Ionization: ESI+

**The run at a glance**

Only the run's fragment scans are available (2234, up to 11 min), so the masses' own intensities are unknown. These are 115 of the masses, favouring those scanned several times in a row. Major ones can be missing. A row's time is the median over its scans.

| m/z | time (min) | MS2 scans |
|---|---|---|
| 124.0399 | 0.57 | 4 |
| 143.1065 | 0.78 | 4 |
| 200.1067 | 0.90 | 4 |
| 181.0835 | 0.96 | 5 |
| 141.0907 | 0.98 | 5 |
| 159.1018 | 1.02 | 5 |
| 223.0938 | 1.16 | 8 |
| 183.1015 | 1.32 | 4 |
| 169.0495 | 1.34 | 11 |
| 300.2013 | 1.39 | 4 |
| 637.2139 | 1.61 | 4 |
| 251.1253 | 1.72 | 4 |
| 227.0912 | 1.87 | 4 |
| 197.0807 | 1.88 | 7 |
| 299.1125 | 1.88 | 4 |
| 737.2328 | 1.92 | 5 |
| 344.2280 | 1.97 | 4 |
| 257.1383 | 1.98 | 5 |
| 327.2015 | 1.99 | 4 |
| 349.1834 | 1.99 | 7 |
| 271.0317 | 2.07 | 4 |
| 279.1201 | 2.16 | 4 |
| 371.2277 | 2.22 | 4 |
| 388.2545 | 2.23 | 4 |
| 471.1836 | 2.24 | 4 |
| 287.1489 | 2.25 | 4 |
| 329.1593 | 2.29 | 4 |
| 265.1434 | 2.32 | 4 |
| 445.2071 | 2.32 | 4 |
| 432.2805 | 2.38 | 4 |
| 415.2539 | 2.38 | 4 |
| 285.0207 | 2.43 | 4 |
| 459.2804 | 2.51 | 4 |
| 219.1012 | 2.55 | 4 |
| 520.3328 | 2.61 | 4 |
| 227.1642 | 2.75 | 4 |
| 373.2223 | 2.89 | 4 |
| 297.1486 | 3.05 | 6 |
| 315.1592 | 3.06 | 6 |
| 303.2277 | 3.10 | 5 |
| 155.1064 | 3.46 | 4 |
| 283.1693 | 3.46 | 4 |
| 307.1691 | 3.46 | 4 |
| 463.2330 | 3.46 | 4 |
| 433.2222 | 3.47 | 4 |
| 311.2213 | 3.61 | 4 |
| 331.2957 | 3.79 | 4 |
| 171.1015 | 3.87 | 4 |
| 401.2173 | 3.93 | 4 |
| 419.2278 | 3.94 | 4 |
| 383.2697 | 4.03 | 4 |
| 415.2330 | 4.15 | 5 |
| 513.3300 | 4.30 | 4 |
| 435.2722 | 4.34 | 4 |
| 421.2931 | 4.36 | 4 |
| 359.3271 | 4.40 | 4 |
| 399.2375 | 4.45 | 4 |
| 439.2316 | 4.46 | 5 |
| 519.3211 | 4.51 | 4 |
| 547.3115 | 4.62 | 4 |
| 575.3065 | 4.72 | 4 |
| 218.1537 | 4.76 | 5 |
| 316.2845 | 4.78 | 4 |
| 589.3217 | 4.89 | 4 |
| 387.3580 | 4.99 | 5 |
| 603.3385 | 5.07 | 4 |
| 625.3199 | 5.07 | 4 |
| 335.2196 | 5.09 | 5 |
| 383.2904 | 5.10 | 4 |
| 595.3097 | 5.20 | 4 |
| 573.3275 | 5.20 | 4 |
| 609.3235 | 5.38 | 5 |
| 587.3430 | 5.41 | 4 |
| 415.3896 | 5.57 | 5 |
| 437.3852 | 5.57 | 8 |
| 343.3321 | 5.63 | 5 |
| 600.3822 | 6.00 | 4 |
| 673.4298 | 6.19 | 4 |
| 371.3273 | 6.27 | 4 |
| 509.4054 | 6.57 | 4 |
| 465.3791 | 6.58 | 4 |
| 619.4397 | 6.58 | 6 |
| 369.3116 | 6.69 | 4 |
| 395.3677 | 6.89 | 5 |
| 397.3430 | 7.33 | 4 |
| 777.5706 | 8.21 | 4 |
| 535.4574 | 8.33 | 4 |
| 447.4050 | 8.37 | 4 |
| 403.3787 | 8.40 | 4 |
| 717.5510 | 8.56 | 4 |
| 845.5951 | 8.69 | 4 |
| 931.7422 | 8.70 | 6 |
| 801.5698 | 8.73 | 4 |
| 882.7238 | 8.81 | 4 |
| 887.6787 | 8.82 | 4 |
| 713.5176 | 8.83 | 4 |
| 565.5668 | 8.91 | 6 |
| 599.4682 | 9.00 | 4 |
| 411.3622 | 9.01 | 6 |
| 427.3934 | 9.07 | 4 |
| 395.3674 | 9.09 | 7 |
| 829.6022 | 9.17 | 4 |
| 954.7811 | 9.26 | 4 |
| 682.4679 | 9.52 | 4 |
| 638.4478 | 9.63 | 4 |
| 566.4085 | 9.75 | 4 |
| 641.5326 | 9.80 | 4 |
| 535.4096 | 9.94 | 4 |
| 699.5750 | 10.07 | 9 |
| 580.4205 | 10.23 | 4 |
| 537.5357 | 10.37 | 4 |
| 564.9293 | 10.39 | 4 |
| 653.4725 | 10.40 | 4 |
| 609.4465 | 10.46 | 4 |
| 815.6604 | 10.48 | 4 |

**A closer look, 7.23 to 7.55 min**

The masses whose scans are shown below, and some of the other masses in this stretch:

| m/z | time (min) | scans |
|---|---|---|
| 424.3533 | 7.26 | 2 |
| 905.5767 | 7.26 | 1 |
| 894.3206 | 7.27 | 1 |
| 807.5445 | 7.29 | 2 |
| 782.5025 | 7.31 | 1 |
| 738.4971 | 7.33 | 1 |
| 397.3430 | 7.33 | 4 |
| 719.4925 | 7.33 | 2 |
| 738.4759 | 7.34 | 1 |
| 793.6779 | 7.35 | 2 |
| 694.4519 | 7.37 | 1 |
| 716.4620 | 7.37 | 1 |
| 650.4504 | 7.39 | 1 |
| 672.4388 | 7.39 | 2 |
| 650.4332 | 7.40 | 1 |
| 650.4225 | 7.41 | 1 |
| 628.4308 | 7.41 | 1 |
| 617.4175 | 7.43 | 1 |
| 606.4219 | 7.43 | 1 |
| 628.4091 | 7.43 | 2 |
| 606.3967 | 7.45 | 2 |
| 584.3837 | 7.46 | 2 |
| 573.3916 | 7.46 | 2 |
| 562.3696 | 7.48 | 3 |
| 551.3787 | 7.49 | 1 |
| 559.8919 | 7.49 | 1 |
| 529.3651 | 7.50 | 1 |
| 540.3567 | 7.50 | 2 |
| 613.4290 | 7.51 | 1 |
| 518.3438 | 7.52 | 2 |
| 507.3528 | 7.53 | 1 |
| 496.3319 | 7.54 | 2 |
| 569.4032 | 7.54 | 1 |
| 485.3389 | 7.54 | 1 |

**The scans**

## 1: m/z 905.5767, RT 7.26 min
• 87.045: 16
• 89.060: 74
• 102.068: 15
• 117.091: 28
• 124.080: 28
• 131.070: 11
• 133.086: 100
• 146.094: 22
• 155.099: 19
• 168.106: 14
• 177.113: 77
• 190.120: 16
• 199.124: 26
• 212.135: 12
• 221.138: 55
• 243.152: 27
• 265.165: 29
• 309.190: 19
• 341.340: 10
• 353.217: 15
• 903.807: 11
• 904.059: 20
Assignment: Low-mass fragments fit 133.086 C6H13O3+, 131.070 C6H11O3+, 117.091 C6H13O2+, 89.060 C4H9O2+. Possible markers: 133.086 (polyethylene glycol unit), 89.060 (polyethylene glycol unit). No formula scored well. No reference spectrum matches.

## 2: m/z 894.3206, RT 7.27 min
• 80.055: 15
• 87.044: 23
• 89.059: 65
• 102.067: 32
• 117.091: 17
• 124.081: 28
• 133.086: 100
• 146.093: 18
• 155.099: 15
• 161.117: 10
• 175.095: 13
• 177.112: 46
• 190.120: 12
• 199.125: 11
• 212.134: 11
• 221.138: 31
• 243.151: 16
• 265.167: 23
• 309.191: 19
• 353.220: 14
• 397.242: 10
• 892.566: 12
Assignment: Low-mass fragments fit 161.117 C8H17O3+, 133.086 C6H13O3+, 117.091 C6H13O2+, 89.059 C4H9O2+, 87.044 C4H7O2+. Possible markers: 133.086 (polyethylene glycol unit), 89.059 (polyethylene glycol unit). No formula scored well. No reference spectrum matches.

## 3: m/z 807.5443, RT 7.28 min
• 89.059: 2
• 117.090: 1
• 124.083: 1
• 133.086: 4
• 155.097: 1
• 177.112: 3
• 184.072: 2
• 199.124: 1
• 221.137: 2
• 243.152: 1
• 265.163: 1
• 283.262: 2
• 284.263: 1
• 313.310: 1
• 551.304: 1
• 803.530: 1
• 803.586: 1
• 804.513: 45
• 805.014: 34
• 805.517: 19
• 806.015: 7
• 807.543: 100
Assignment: Ion formula probably C40H80NaO14+. This ion alone may not settle the call.

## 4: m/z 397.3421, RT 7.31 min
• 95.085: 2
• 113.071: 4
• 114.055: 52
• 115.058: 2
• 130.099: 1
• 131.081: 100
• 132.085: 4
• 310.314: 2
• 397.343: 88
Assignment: Ion C23H45N2O3+, likely [M+H]+ of C23H44N2O3; structure open. (p = 0.79).
Assigned peaks:
  m/z 113.071 C5H9N2O+
  m/z 114.055 C5H8NO2+
  m/z 131.081 C5H11N2O2+
  m/z 397.343 C23H45N2O3+ precursor
Chance of each structure for C23H44N2O3 [M+H]+:
  CCCCCCCCCCCCCCCCCC(=O)NCCN1CCOC1=O (in silico) (16%)
  none of these (84%)

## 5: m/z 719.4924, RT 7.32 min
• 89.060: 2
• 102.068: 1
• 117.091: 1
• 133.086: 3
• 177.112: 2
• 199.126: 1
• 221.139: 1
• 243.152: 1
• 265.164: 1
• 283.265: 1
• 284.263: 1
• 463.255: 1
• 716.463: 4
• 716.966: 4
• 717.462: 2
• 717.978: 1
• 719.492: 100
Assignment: Ion formula probably C36H72NaO12+.

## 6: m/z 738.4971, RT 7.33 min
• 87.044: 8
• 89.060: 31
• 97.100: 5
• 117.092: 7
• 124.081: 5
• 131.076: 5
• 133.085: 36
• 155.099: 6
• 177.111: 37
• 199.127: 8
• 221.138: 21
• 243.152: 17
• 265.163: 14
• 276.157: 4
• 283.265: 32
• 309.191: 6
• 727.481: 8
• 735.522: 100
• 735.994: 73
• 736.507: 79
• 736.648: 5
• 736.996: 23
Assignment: Ion formula probably C35H73NNaO13+. This ion alone may not settle the call.

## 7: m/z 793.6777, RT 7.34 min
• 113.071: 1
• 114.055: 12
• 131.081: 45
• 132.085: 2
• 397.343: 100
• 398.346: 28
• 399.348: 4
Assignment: Elutes with scan 4, and the two masses fit one molecule, C23H44N2O3, as [M+H]+ there and [2M+H]+ here. So this ion is probably C46H89N4O6+.
Assigned peaks:
  m/z 114.055 C5H8NO2+
  m/z 131.081 C5H11N2O2+
  m/z 397.343 C23H45N2O3+

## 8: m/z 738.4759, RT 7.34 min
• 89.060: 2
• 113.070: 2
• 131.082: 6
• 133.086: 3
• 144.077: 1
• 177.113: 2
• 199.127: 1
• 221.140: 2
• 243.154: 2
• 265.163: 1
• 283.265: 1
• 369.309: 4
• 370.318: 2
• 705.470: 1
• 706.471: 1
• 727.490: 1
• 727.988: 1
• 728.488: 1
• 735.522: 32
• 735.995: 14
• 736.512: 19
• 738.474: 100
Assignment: Low-mass fragments fit 133.086 C6H13O3+, 131.082 C5H11N2O2+, 113.070 C5H9N2O+. No formula scored well. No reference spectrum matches.

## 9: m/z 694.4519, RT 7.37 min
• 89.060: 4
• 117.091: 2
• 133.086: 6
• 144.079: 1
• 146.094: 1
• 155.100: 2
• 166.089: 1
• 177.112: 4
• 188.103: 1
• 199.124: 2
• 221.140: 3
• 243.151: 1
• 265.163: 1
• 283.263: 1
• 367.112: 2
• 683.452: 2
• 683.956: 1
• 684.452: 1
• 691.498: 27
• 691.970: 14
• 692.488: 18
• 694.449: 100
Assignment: Low-mass fragments fit 133.086 C6H13O3+, 117.091 C6H13O2+, 89.060 C4H9O2+. Possible markers: 133.086 (polyethylene glycol unit), 89.060 (polyethylene glycol unit). No formula scored well. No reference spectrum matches.

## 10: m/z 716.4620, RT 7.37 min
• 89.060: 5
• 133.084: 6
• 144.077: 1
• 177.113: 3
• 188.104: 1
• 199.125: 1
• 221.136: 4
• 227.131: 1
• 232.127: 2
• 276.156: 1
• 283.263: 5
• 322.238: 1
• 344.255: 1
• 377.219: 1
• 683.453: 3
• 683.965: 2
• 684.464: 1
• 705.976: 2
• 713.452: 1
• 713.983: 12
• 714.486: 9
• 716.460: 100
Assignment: Ion formula probably C34H70NO12S+. This scan alone may not settle the call.

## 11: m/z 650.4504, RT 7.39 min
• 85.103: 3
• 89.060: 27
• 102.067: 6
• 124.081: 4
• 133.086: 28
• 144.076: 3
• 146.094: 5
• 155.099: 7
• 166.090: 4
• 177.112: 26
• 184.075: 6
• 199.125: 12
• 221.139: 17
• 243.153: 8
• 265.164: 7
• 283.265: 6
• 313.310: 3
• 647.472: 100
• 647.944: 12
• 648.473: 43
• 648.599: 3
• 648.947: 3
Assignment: Low-mass fragments fit 133.086 C6H13O3+, 89.060 C4H9O2+. Possible markers: 133.086 (polyethylene glycol unit), 89.060 (polyethylene glycol unit). No formula scored well. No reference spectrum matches.

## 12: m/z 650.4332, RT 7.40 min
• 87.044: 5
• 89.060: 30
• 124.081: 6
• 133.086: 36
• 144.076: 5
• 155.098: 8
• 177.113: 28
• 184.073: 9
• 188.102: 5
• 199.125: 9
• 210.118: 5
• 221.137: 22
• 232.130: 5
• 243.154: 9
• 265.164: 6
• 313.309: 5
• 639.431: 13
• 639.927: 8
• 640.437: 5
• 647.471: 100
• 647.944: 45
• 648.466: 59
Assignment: Low-mass fragments fit 144.076 C5H10N3O2+, 133.086 C6H13O3+, 89.060 C4H9O2+. Possible markers: 133.086 (polyethylene glycol unit), 89.060 (polyethylene glycol unit). No formula scored well. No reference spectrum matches.

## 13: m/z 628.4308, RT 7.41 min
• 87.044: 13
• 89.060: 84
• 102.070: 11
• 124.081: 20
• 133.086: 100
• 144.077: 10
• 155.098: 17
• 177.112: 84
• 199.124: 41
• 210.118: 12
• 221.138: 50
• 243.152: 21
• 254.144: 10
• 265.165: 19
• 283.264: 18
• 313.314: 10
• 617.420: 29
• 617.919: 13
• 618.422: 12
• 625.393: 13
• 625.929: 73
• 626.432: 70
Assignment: Low-mass fragments fit 144.077 C5H10N3O2+, 133.086 C6H13O3+, 89.060 C4H9O2+, 87.044 C4H7O2+. Possible markers: 133.086 (polyethylene glycol unit), 89.060 (polyethylene glycol unit). No formula scored well. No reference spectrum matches.

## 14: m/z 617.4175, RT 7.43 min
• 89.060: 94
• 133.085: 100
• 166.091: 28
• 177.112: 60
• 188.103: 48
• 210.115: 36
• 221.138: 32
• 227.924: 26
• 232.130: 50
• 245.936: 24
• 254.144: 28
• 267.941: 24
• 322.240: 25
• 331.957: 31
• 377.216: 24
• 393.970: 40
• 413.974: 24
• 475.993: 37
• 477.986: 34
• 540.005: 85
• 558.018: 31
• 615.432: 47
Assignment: Low-mass fragments fit 89.060 C4H9O2+. Possible markers: 89.060 (polyethylene glycol unit). No formula scored well. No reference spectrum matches.

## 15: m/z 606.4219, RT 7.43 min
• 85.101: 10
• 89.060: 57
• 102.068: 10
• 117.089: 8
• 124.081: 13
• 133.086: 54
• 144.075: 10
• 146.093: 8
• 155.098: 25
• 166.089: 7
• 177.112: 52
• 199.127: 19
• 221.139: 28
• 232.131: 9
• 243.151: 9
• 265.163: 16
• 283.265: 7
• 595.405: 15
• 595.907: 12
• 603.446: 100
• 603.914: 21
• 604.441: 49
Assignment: Low-mass fragments fit 133.086 C6H13O3+, 89.060 C4H9O2+, 85.101 C6H13+. Possible markers: 133.086 (polyethylene glycol unit), 89.060 (polyethylene glycol unit). No formula scored well. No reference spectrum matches.

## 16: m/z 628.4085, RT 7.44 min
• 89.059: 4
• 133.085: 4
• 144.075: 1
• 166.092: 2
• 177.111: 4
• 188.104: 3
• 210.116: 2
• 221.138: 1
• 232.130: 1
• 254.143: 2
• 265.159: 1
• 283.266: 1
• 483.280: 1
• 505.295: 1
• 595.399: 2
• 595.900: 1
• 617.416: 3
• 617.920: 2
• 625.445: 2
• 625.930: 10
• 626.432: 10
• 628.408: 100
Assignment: Ion formula probably C30H62NO10S+. This scan alone may not settle the call.

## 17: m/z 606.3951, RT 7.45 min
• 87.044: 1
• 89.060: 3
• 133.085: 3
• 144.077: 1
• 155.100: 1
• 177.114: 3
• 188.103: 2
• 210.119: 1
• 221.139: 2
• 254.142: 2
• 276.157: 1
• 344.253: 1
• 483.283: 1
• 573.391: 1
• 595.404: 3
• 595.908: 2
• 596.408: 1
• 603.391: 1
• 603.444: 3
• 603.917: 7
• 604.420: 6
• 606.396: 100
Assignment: Low-mass fragments fit 87.044 C4H7O2+. No formula scored well. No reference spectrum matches.

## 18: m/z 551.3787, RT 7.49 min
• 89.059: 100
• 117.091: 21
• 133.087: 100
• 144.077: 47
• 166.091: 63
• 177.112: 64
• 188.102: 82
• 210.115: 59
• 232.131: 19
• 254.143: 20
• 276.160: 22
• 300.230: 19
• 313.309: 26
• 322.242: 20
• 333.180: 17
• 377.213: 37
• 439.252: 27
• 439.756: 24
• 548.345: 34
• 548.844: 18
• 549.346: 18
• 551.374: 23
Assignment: Low-mass fragments fit 117.091 C6H13O2+, 89.059 C4H9O2+. Possible markers: 89.059 (polyethylene glycol unit). No formula scored well. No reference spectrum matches.

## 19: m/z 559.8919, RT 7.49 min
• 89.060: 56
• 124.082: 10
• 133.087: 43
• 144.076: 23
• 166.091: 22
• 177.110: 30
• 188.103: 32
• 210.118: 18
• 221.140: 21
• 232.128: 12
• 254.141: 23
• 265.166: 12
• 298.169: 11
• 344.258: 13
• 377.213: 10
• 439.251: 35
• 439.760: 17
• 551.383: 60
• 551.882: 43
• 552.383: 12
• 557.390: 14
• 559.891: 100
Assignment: Low-mass fragments fit 144.076 C5H10N3O2+, 89.060 C4H9O2+. Possible markers: 89.060 (polyethylene glycol unit). No formula scored well. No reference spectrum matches.

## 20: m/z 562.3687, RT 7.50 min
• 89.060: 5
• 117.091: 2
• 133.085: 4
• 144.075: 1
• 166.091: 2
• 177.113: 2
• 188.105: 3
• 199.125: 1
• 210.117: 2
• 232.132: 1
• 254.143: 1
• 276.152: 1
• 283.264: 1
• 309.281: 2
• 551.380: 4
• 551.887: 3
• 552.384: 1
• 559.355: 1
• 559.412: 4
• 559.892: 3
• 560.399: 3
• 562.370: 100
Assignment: Low-mass fragments fit 117.091 C6H13O2+, 89.060 C4H9O2+. Possible markers: 89.060 (polyethylene glycol unit). No formula scored well. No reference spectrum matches.

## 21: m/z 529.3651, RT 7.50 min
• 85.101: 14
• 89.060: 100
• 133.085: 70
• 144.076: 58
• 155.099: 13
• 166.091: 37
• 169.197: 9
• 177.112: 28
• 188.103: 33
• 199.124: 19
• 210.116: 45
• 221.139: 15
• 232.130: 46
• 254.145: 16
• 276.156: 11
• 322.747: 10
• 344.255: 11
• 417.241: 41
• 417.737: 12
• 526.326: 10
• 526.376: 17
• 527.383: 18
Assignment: Low-mass fragments fit 144.076 C5H10N3O2+, 89.060 C4H9O2+, 85.101 C6H13+. Possible markers: 89.060 (polyethylene glycol unit). No formula scored well. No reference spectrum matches.

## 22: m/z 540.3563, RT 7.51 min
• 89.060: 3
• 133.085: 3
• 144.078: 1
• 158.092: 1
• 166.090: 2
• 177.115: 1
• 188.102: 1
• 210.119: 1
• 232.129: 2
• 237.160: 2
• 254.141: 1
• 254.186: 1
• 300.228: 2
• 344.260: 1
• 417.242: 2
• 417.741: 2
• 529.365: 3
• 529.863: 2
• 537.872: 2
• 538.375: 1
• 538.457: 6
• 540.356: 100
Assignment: Low-mass fragments fit 158.092 C6H12N3O2+, 89.060 C4H9O2+. Possible markers: 89.060 (polyethylene glycol unit). No formula scored well. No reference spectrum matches.

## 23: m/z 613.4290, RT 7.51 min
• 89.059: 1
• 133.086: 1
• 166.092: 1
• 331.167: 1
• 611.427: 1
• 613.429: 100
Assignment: Ion C32H62NaO9+, likely [M+Na]+ of C32H62O9; structure open. This scan alone may not settle the call. (p = 0.89).
Chance of each structure for C32H62O9 [M+Na]+:
  CCCCCCCCC=CCCCCCCCC(=O)OCCOCCOCCOCCOCCOCCOCCO (in silico) (13%)
  none of these (87%)

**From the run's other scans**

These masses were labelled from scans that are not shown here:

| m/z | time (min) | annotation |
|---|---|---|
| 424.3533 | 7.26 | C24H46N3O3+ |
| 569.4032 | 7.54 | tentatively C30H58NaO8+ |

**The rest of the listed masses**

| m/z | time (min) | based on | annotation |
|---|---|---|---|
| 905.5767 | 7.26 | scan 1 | not assigned |
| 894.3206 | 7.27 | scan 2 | not assigned |
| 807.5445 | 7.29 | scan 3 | tentatively C40H80NaO14+ |
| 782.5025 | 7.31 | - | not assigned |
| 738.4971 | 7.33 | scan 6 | tentatively C35H73NNaO13+ |
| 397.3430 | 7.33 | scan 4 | probably C23H44N2O3 [M+H]+ |
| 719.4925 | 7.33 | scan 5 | tentatively C36H72NaO12+ |
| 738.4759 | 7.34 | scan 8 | not assigned |
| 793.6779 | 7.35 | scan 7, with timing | probably [2M+H]+ of the molecule that gives 397.3430 (C23H44N2O3) |
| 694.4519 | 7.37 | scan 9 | not assigned |
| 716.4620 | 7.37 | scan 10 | tentatively C34H70NO12S+ |
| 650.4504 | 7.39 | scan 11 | not assigned |
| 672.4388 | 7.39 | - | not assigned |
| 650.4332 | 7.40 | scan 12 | not assigned |
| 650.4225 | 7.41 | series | probably an ethoxylated polymer, in a series 44.026 Da apart in neutral mass |
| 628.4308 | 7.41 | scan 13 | not assigned |
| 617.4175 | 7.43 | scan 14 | not assigned |
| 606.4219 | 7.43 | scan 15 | not assigned |
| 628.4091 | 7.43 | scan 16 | tentatively C30H62NO10S+, in a PEG-type series, so probably a contaminant |
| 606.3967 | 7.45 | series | probably an ethoxylated polymer, in a series 44.026 Da apart in neutral mass |
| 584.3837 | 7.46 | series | probably an ethoxylated polymer, in a series 44.026 Da apart in neutral mass |
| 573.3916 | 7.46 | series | probably an ethoxylated polymer, in a series 44.026 Da apart in neutral mass |
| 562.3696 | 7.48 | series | probably an ethoxylated polymer, in a series 44.026 Da apart in neutral mass |
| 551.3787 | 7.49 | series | probably an ethoxylated polymer, in a series 44.026 Da apart in neutral mass |
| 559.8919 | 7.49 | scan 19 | not assigned |
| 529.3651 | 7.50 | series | probably an ethoxylated polymer, in a series 44.026 Da apart in neutral mass |
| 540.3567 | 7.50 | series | probably an ethoxylated polymer, in a series 44.026 Da apart in neutral mass |
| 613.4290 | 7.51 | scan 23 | probably C32H62O9 [M+Na]+ |
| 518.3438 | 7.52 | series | probably an ethoxylated polymer, in a series 44.026 Da apart in neutral mass |
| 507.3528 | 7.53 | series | probably an ethoxylated polymer, in a series 44.026 Da apart in neutral mass |
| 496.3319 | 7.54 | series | probably an ethoxylated polymer, in a series 44.026 Da apart in neutral mass |
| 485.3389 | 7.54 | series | probably an ethoxylated polymer, in a series 44.026 Da apart in neutral mass |

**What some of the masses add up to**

- At 7.33 min, 2 masses probably come from one molecule, C23H44N2O3: 397.3430 [M+H]+ and 793.6779 [2M+H]+.